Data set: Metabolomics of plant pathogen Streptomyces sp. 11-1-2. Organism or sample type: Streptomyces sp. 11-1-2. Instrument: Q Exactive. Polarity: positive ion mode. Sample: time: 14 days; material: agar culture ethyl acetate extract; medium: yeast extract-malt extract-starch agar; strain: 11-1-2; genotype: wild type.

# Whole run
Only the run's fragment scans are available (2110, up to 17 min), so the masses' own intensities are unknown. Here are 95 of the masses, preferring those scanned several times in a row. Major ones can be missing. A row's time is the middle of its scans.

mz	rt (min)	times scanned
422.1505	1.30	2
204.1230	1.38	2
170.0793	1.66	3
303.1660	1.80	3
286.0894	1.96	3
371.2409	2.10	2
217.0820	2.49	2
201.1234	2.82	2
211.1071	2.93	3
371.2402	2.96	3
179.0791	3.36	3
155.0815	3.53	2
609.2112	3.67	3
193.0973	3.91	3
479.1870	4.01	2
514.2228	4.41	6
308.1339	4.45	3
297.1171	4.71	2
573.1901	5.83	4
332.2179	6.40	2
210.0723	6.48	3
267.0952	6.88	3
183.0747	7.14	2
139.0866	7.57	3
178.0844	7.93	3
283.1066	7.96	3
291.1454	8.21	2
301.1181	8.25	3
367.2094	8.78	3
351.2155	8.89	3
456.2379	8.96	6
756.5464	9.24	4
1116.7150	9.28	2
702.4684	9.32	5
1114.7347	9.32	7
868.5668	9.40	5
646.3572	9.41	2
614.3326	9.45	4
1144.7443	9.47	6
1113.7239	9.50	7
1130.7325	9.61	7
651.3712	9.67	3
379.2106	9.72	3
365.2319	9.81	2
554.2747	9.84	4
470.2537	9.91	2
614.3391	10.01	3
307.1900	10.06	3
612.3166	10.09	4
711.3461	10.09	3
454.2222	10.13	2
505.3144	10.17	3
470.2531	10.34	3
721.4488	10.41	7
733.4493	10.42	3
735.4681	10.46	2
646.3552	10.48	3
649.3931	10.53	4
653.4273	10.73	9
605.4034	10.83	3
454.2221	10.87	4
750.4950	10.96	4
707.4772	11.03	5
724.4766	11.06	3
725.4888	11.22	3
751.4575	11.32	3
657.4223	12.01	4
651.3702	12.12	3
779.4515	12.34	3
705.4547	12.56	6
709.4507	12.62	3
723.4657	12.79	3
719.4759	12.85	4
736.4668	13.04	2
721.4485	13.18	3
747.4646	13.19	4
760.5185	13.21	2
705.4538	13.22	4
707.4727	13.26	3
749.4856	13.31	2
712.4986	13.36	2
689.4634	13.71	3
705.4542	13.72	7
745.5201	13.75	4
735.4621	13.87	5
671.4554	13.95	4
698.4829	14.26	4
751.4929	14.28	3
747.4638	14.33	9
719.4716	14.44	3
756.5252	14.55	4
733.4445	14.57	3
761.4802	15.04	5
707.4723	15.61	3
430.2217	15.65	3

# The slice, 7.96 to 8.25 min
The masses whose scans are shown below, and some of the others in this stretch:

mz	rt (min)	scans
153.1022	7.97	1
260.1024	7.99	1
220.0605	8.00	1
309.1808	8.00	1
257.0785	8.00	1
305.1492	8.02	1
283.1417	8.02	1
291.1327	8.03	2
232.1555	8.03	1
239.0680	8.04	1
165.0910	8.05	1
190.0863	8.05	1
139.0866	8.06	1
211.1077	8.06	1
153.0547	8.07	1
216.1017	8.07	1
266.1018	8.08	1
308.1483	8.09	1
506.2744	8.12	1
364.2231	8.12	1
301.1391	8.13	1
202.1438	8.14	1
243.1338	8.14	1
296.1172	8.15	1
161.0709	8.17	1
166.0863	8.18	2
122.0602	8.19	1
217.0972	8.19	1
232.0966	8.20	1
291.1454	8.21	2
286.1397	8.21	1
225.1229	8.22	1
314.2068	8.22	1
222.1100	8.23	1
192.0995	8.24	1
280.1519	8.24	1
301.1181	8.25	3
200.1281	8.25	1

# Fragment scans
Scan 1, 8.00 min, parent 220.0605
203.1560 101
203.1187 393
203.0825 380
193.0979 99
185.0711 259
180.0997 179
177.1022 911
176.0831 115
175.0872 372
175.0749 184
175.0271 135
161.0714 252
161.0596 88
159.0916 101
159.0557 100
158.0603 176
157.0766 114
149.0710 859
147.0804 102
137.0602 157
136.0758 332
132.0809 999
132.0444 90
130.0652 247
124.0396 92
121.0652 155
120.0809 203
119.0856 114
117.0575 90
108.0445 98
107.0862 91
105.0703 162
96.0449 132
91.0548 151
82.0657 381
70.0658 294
By mass alone: 157.0766 C10H9N2+, 137.0602 C8H9O2+, 132.0809 C9H10N+, 130.0652 C9H8N+, 124.0396 C6H6NO2+, 121.0652 C8H9O+, 108.0445 C6H6NO+, 105.0703 C8H9+, 96.0449 C5H6NO+, 91.0548 C7H7+, 82.0657 C5H8N+.

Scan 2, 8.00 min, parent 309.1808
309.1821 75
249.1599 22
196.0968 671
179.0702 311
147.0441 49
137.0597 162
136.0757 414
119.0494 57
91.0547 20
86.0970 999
Level 3: related to the [M+H]+ ion of Ile-Tyr, CCC(C)C(N)C(=O)NC(Cc1ccc(O)cc1)C(=O)O, with +CH2 (+14.0157 Da). Likely C16H24N2O4, observed as [M+H]+. Likely change: one more CH2 (methylated form or homolog). The scaffold is a hypothesis.
Fragment ions: 86.0970: C5H12N+ | 91.0547: C7H7+ | 119.0494: C8H7O+ | 136.0757: C8H10NO+ | 137.0597: C8H9O2+ | 147.0441: C9H7O2+ | 179.0702: C10H11O3+ | 196.0968: C10H14NO3+ | 249.1599: C14H21N2O2+ | 309.1821: precursor

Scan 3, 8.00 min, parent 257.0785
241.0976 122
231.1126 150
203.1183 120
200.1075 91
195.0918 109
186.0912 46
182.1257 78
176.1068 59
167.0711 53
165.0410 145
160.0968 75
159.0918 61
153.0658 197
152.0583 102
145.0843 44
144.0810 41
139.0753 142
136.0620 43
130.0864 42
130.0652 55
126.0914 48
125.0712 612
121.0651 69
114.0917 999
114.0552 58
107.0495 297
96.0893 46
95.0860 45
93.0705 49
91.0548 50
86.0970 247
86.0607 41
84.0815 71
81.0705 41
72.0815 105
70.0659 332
By mass alone: 165.0410 C6H5N4O2+, 160.0968 C7H14NO3+, 153.0658 C7H9N2O2+, 125.0712 C6H9N2O+, 121.0651 C8H9O+, 114.0917 C6H12NO+, 114.0552 C5H8NO2+, 107.0495 C7H7O+, 91.0548 C7H7+, 86.0970 C5H12N+.

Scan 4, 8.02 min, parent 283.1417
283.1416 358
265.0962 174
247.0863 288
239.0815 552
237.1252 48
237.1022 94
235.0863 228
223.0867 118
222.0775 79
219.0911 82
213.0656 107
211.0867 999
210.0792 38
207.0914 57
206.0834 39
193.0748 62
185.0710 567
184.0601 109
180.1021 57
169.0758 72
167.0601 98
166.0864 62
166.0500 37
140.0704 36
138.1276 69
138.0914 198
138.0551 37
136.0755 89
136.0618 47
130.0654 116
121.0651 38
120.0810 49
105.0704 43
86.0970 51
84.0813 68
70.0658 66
By mass alone: 138.1276 C9H16N+, 138.0914 C8H12NO+, 136.0755 C8H10NO+, 130.0654 C9H8N+, 86.0970 C5H12N+, 84.0813 C5H10N+.

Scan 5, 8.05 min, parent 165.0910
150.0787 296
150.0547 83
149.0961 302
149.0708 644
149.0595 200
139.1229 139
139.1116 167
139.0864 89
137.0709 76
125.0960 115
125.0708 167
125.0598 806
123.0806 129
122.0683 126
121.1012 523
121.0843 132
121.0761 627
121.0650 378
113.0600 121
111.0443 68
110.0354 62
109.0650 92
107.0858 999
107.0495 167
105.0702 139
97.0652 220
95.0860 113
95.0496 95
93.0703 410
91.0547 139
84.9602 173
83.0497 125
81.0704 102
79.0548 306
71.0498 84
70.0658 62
Ion C10H13O2+, likely [M+H]+ of C10H12O2; structure open. Confidence 0.90.
Fragment ions: 71.0498: C4H7O+ | 79.0548: C6H7+ | 81.0704: C6H9+ | 83.0497: C5H7O+ | 91.0547: C7H7+ | 93.0703: C7H9+ | 95.0496: C6H7O+ | 95.0860: C7H11+ | 97.0652: C6H9O+ | 105.0702: C8H9+ | 107.0495: C7H7O+ | 107.0858: C8H11+ | 109.0650: C7H9O+ | 111.0443: C6H7O2+ | 113.0600: C6H9O2+ | 121.0650: C8H9O+ | 121.1012: C9H13+ | 123.0806: C8H11O+ | 125.0598: C7H9O2+ | 149.0595: C9H9O2+
Structure candidates for C10H12O2 [M+H]+, most likely first: Benzyl propionate, CCC(=O)OCc1ccccc1, p=0.24 | 3-Phenylpropyl formate, O=COCCCc1ccccc1, p=0.08 | CC1=C2CCC(C)C=C2OC1=O, p=0.06 | other, p=0.62

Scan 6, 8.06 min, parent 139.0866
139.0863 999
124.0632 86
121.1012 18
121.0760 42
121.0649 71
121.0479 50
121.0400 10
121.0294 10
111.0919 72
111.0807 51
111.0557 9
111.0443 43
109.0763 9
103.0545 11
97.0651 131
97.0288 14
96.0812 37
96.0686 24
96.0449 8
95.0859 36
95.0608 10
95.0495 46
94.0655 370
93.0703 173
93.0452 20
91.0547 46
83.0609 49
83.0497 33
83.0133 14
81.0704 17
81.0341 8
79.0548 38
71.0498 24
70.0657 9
Ion formula C7H11N2O+; adduct and structure open. Confidence 0.99.
Fragment ions: 71.0498: C4H7O+ | 79.0548: C6H7+ | 81.0704: C6H9+ | 83.0497: C5H7O+ | 83.0609: C4H7N2+ | 93.0452: C5H5N2+ | 94.0655: C6H8N+ | 95.0495: C6H7O+ | 96.0812: C6H10N+ | 97.0651: C6H9O+ | 111.0919: C6H11N2+ | 121.0760: C7H9N2+ | 124.0632: C6H8N2O+• | 139.0863: precursor

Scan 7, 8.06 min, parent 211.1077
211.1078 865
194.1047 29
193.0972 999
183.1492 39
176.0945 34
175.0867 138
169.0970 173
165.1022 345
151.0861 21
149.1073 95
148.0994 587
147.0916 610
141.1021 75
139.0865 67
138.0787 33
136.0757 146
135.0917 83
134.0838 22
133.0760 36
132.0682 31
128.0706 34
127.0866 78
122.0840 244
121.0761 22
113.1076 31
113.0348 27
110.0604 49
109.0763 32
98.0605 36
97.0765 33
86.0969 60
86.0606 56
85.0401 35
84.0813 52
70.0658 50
Ion C10H15N2O3+, likely [M+H]+ of C10H14N2O3; structure open. Confidence 0.83.
Fragment ions: 70.0658: C4H8N+ | 84.0813: C5H10N+ | 86.0606: C4H8NO+ | 86.0969: C5H12N+ | 110.0604: C6H8NO+ | 122.0840: C7H10N2+• | 127.0866: C6H11N2O+ | 135.0917: C8H11N2+ | 136.0757: C8H10NO+ | 139.0865: C7H11N2O+ | 141.1021: C7H13N2O+ | 147.0916: C9H11N2+ | 148.0994: C9H12N2+• | 149.1073: C9H13N2+ | 165.1022: C9H13N2O+ | 169.0970: C8H13N2O2+ | 175.0867: C10H11N2O+ | 193.0972: C10H13N2O2+ | 211.1078: precursor

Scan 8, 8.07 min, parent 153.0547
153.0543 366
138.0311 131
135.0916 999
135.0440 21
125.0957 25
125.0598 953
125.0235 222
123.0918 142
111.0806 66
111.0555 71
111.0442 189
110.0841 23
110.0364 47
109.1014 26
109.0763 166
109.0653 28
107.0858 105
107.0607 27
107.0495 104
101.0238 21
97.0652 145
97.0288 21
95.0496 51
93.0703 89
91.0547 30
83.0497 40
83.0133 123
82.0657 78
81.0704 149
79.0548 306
Ion C8H9O3+, likely [M+H]+ of C8H8O3; structure open. Confidence 0.91.
Fragment ions: 79.0548: C6H7+ | 81.0704: C6H9+ | 83.0133: C4H3O2+ | 83.0497: C5H7O+ | 95.0496: C6H7O+ | 97.0652: C6H9O+ | 107.0495: C7H7O+ | 111.0442: C6H7O2+ | 125.0235: C6H5O3+ | 125.0598: C7H9O2+ | 138.0311: C7H6O3+• | 153.0543: precursor
Structure candidates for C8H8O3 [M+H]+, most likely first: Tetrahydrophthalic anhydride, O=C1OC(=O)C2CC=CCC12, p=0.10 | 3-methyl-5-(2-oxopropylidene)furan-2-one, CC(=O)C=C1C=C(C)C(=O)O1, p=0.03 | other, p=0.87

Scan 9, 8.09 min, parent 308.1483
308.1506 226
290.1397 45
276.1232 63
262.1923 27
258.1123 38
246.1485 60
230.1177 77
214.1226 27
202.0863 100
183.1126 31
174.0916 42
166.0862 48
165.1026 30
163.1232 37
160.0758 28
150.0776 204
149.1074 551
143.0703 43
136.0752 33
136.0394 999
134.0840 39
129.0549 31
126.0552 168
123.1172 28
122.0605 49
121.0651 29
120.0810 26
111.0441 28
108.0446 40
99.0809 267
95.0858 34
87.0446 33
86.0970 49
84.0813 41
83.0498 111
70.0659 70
By mass alone: 150.0776 C6H8N5+, 149.1074 C9H13N2+, 126.0552 C6H8NO2+, 99.0809 C6H11O+.

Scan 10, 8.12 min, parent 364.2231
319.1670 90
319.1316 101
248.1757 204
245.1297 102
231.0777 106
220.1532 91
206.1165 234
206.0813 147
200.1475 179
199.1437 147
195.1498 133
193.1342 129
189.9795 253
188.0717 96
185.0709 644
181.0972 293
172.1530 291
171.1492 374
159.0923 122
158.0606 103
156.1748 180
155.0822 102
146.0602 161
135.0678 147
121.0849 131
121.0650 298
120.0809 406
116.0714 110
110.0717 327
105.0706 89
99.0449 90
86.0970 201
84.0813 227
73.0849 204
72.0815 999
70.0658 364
Best ion formula, uncertain: C19H30N3O4+. Confidence 0.58.
Fragment ions: 70.0658: C4H8N+ | 72.0815: C4H10N+ | 84.0813: C5H10N+ | 86.0970: C5H12N+ | 99.0449: C5H7O2+ | 105.0706: C8H9+ | 110.0717: C5H8N3+ | 116.0714: C5H10NO2+ | 120.0809: C8H10N+ | 121.0650: C8H9O+ | 135.0678: C8H9NO+• | 146.0602: C9H8NO+ | 155.0822: C7H11N2O2+ | 156.1748: C10H22N+ | 158.0606: C10H8NO+ | 159.0923: C10H11N2+ | 171.1492: C9H19N2O+ | 181.0972: C9H13N2O2+ | 185.0709: C11H9N2O+ | 188.0717: C11H10NO2+ | 193.1342: C11H17N2O+ | 195.1498: C11H19N2O+ | 199.1437: C10H19N2O2+ | 206.0813: C11H12NO3+ | 245.1297: C14H17N2O2+ | 248.1757: C14H22N3O+
Structure candidates for C19H29N3O4 [M+H]+, most likely first: Val-Val-Phe, CC(C)C(N)C(=O)NC(C(=O)NC(Cc1ccccc1)C(=O)O)C(C)C, p=0.38 | other, p=0.62

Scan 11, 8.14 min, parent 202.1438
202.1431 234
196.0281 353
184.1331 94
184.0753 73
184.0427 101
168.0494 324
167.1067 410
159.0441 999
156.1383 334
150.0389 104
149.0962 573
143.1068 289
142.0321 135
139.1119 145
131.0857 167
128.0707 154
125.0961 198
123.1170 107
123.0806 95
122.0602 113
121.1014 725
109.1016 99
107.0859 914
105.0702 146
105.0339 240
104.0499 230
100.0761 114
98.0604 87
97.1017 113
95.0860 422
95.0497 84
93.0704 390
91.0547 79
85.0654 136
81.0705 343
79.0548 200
Ion formula C10H20NO3+; adduct and structure open. Confidence 0.98.
Fragment ions: 79.0548: C6H7+ | 81.0705: C6H9+ | 85.0654: C5H9O+ | 91.0547: C7H7+ | 93.0704: C7H9+ | 95.0497: C6H7O+ | 95.0860: C7H11+ | 97.1017: C7H13+ | 98.0604: C5H8NO+ | 100.0761: C5H10NO+ | 104.0499: C7H6N+ | 105.0339: C7H5O+ | 105.0702: C8H9+ | 107.0859: C8H11+ | 109.1016: C8H13+ | 121.1014: C9H13+ | 122.0602: C7H8NO+ | 123.0806: C8H11O+ | 123.1170: C9H15+ | 125.0961: C8H13O+ | 128.0707: C6H10NO2+ | 131.0857: C10H11+ | 139.1119: C9H15O+ | 143.1068: C8H15O2+ | 149.0962: C10H13O+ | 156.1383: C9H18NO+ | 167.1067: C10H15O2+ | 184.1331: C10H18NO2+ | 202.1431: precursor

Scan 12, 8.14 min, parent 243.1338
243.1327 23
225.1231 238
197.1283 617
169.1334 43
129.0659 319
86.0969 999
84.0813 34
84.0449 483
Ion C11H19N2O4+, likely [M+H]+ of C11H18N2O4; structure open. Confidence 0.84.
Fragment ions: 84.0449: C4H6NO+ | 86.0969: C5H12N+ | 129.0659: C5H9N2O2+ | 169.1334: C9H17N2O+ | 197.1283: C10H17N2O2+ | 225.1231: C11H17N2O3+ | 243.1327: precursor
Structure candidates for C11H18N2O4 [M+H]+, most likely first: 3-(5-butan-2-yl-3,6-dioxopiperazin-2-yl)propanoic acid, CCC(C)C1NC(=O)C(CCC(=O)O)NC1=O, p=0.04 | PyroglutamylIsoleucine, CCC(C)C(NC(=O)C1CCC(=O)N1)C(=O)O, p=0.04 | Pyroglutamylleucine, CC(C)CC(NC(=O)C1CCC(=O)N1)C(=O)O, p=0.04 | other, p=0.88

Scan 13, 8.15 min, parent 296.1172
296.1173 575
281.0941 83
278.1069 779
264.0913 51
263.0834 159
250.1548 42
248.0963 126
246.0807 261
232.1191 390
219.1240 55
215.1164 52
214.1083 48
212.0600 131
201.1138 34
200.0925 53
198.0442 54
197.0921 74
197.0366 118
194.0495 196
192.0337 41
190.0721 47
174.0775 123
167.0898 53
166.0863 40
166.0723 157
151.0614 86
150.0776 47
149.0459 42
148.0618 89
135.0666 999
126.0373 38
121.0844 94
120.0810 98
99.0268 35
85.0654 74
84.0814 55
Ion C12H18N5O2S+, likely [M+H]+ of C12H17N5O2S; structure open. Confidence 0.80.
Fragment ions: 84.0814: C5H10N+ | 85.0654: C5H9O+ | 120.0810: C8H10N+ | 135.0666: C6H7N4+ | 148.0618: C6H6N5+ | 149.0459: C6H5N4O+ | 150.0776: C6H8N5+ | 151.0614: C6H7N4O+ | 166.0723: C6H8N5O+ | 174.0775: C8H8N5+ | 190.0721: C8H8N5O+ | 192.0337: C7H6N5S+ | 194.0495: C7H8N5S+ | 197.0366: C6H7N5OS+• | 198.0442: C6H8N5OS+ | 200.0925: C10H10N5+ | 212.0600: C7H10N5OS+ | 214.1083: C11H12N5+ | 219.1240: C11H15N4O+ | 232.1191: C11H14N5O+ | 246.0807: C11H12N5S+ | 248.0963: C11H14N5S+ | 263.0834: C11H13N5OS+• | 264.0913: C11H14N5OS+ | 278.1069: C12H16N5OS+ | 296.1173: precursor

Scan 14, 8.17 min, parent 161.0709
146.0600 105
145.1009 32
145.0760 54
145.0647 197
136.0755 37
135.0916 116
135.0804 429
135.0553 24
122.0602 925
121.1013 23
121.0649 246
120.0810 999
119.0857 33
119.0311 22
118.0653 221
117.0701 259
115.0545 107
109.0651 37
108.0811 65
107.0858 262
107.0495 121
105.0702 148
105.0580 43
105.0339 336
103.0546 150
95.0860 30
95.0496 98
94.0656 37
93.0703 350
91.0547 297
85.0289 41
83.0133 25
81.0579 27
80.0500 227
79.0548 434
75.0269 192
Best ion formula, uncertain: C9H9N2O+. Confidence 0.58.
Fragment ions: 79.0548: C6H7+ | 80.0500: C5H6N+ | 91.0547: C7H7+ | 93.0703: C7H9+ | 95.0496: C6H7O+ | 103.0546: C8H7+ | 105.0339: C7H5O+ | 105.0702: C8H9+ | 107.0495: C7H7O+ | 118.0653: C8H8N+ | 121.0649: C8H9O+ | 122.0602: C7H8NO+

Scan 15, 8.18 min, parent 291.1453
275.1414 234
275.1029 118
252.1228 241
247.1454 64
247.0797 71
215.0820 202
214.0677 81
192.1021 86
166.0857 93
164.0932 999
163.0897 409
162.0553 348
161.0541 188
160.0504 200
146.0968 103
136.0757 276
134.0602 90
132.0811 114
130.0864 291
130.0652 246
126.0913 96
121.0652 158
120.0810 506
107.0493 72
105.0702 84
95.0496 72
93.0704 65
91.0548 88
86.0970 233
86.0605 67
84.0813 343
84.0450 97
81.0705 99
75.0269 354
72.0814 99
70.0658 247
Best ion formula, uncertain: C14H19N4O3+. This ion alone may not settle the call. Confidence 0.56.
Fragment ions: 70.0658: C4H8N+ | 72.0814: C4H10N+ | 81.0705: C6H9+ | 84.0450: C4H6NO+ | 84.0813: C5H10N+ | 86.0605: C4H8NO+ | 86.0970: C5H12N+ | 91.0548: C7H7+ | 93.0704: C7H9+ | 95.0496: C6H7O+ | 105.0702: C8H9+ | 107.0493: C7H7O+ | 120.0810: C8H10N+ | 121.0652: C8H9O+ | 126.0913: C7H12NO+ | 130.0652: C9H8N+ | 130.0864: C6H12NO2+ | 132.0811: C9H10N+ | 134.0602: C8H8NO+ | 136.0757: C8H10NO+ | 146.0968: C10H12N+ | 160.0504: C8H6N3O+ | 162.0553: C9H8NO2+ | 166.0857: C9H12NO2+ | 192.1021: C11H14NO2+ | 215.0820: C12H11N2O2+ | 252.1228: C11H16N4O3+•

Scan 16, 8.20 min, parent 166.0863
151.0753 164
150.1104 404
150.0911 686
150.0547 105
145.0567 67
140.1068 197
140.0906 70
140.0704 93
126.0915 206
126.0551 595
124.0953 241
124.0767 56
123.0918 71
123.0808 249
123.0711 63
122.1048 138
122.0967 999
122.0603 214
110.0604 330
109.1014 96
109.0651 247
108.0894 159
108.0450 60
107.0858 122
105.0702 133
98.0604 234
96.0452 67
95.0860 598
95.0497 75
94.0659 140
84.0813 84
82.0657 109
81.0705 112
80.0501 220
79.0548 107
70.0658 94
Ion formula C9H12NO2+; adduct and structure open. Confidence 0.95.
Fragment ions: 70.0658: C4H8N+ | 79.0548: C6H7+ | 80.0501: C5H6N+ | 81.0705: C6H9+ | 82.0657: C5H8N+ | 84.0813: C5H10N+ | 94.0659: C6H8N+ | 95.0497: C6H7O+ | 95.0860: C7H11+ | 96.0452: C5H6NO+ | 98.0604: C5H8NO+ | 105.0702: C8H9+ | 107.0858: C8H11+ | 108.0450: C6H6NO+ | 109.0651: C7H9O+ | 110.0604: C6H8NO+ | 122.0603: C7H8NO+ | 122.0967: C8H12N+ | 123.0808: C8H11O+ | 124.0767: C7H10NO+ | 126.0551: C6H8NO2+ | 140.0704: C7H10NO2+ | 150.0547: C8H8NO2+

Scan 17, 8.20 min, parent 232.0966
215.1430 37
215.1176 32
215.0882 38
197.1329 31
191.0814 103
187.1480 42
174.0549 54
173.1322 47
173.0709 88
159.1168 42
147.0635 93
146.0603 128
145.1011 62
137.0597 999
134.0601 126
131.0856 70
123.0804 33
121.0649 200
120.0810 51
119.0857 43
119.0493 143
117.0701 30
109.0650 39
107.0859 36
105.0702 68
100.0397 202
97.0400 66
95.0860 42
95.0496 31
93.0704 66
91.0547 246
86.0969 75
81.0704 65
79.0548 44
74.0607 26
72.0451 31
Ion C13H14NO3+, likely [M+H]+ of C13H13NO3; structure open. Confidence 0.79.
Fragment ions: 79.0548: C6H7+ | 81.0704: C6H9+ | 91.0547: C7H7+ | 93.0704: C7H9+ | 95.0860: C7H11+ | 100.0397: C4H6NO2+ | 105.0702: C8H9+ | 119.0493: C8H7O+ | 119.0857: C9H11+ | 120.0810: C8H10N+ | 121.0649: C8H9O+ | 131.0856: C10H11+ | 134.0601: C8H8NO+ | 137.0597: C8H9O2+ | 145.1011: C11H13+ | 146.0603: C9H8NO+ | 174.0549: C10H8NO2+

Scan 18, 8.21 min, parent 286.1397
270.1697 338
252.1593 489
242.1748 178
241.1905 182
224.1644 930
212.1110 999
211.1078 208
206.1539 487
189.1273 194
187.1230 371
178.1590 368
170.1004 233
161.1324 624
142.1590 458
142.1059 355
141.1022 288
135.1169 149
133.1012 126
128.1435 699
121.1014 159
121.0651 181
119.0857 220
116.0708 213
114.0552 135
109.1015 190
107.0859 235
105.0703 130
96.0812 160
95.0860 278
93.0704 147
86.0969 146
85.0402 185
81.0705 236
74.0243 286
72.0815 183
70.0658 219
Best ion formula, uncertain: C12H20N3O5+. This spectrum alone may not be enough to confirm it. Confidence 0.55.
Fragment ions: 70.0658: C4H8N+ | 72.0815: C4H10N+ | 74.0243: C2H4NO2+ | 81.0705: C6H9+ | 85.0402: C3H5N2O+ | 86.0969: C5H12N+ | 93.0704: C7H9+ | 95.0860: C7H11+ | 96.0812: C6H10N+ | 105.0703: C8H9+ | 107.0859: C8H11+ | 109.1015: C8H13+ | 114.0552: C5H8NO2+ | 116.0708: C5H10NO2+ | 119.0857: C9H11+ | 121.0651: C8H9O+ | 121.1014: C9H13+ | 128.1435: C8H18N+ | 133.1012: C10H13+ | 135.1169: C10H15+ | 141.1022: C7H13N2O+ | 142.1590: C9H20N+ | 189.1273: C11H15N3+• | 211.1078: C10H15N2O3+
Structure candidates for C12H19N3O5 [M+H]+, most likely first: CC(C)CC(NC(=O)CCC1NC(=O)NC1=O)C(=O)O, p=0.16 | other, p=0.84

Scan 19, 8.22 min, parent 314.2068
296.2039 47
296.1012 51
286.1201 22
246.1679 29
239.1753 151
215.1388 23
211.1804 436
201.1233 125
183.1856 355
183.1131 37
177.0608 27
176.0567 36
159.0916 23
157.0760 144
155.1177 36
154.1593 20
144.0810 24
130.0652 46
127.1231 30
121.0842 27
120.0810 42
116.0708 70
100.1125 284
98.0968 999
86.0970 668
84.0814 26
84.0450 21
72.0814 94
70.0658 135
Mass differences fit C2H5NO2 to 239.1753. By mass alone: 116.0708 C5H10NO2+, 100.1125 C6H14N+, 98.0968 C6H12N+, 86.0970 C5H12N+. Candidate ion formulas, none certain: C15H28N3O4+ 0.11.

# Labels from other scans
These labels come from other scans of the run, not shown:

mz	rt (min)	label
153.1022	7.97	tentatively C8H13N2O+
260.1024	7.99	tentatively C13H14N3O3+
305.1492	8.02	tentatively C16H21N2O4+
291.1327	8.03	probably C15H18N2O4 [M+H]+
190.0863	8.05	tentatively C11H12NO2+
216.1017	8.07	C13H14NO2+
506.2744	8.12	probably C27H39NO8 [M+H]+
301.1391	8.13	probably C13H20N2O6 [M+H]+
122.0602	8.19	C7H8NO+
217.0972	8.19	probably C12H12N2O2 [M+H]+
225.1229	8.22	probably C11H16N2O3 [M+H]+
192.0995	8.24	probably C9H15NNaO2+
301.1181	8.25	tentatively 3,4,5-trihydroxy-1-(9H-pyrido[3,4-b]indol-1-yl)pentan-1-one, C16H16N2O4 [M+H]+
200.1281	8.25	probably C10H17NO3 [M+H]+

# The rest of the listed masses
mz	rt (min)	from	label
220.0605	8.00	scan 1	not assigned
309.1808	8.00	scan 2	probably C16H24N2O4 [M+H]+
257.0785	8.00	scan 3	not assigned
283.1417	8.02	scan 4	not assigned
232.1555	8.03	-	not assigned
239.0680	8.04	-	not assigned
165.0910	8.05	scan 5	probably C10H12O2 [M+H]+
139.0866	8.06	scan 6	C7H11N2O+
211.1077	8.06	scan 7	probably C10H14N2O3 [M+H]+
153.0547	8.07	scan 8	probably C8H8O3 [M+H]+
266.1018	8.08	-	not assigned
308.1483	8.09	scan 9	not assigned
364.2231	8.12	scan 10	tentatively C19H30N3O4+
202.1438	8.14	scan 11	C10H20NO3+
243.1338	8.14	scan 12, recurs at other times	probably C11H18N2O4 [M+H]+ (perhaps background, or a peak's tail)
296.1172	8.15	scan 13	probably C12H17N5O2S [M+H]+
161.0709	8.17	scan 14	tentatively C9H9N2O+
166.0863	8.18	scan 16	C9H12NO2+
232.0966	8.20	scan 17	probably C13H13NO3 [M+H]+
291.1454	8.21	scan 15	tentatively C14H19N4O3+
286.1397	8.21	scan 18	tentatively C12H20N3O5+
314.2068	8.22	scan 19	not assigned
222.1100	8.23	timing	probably [M+Na]+ of the molecule that gives 200.1281 (C10H17NO3)
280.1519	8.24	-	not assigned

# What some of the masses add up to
- At 8.25 min, 2 masses probably come from one molecule, C10H17NO3: 200.1281 [M+H]+ and 222.1100 [M+Na]+.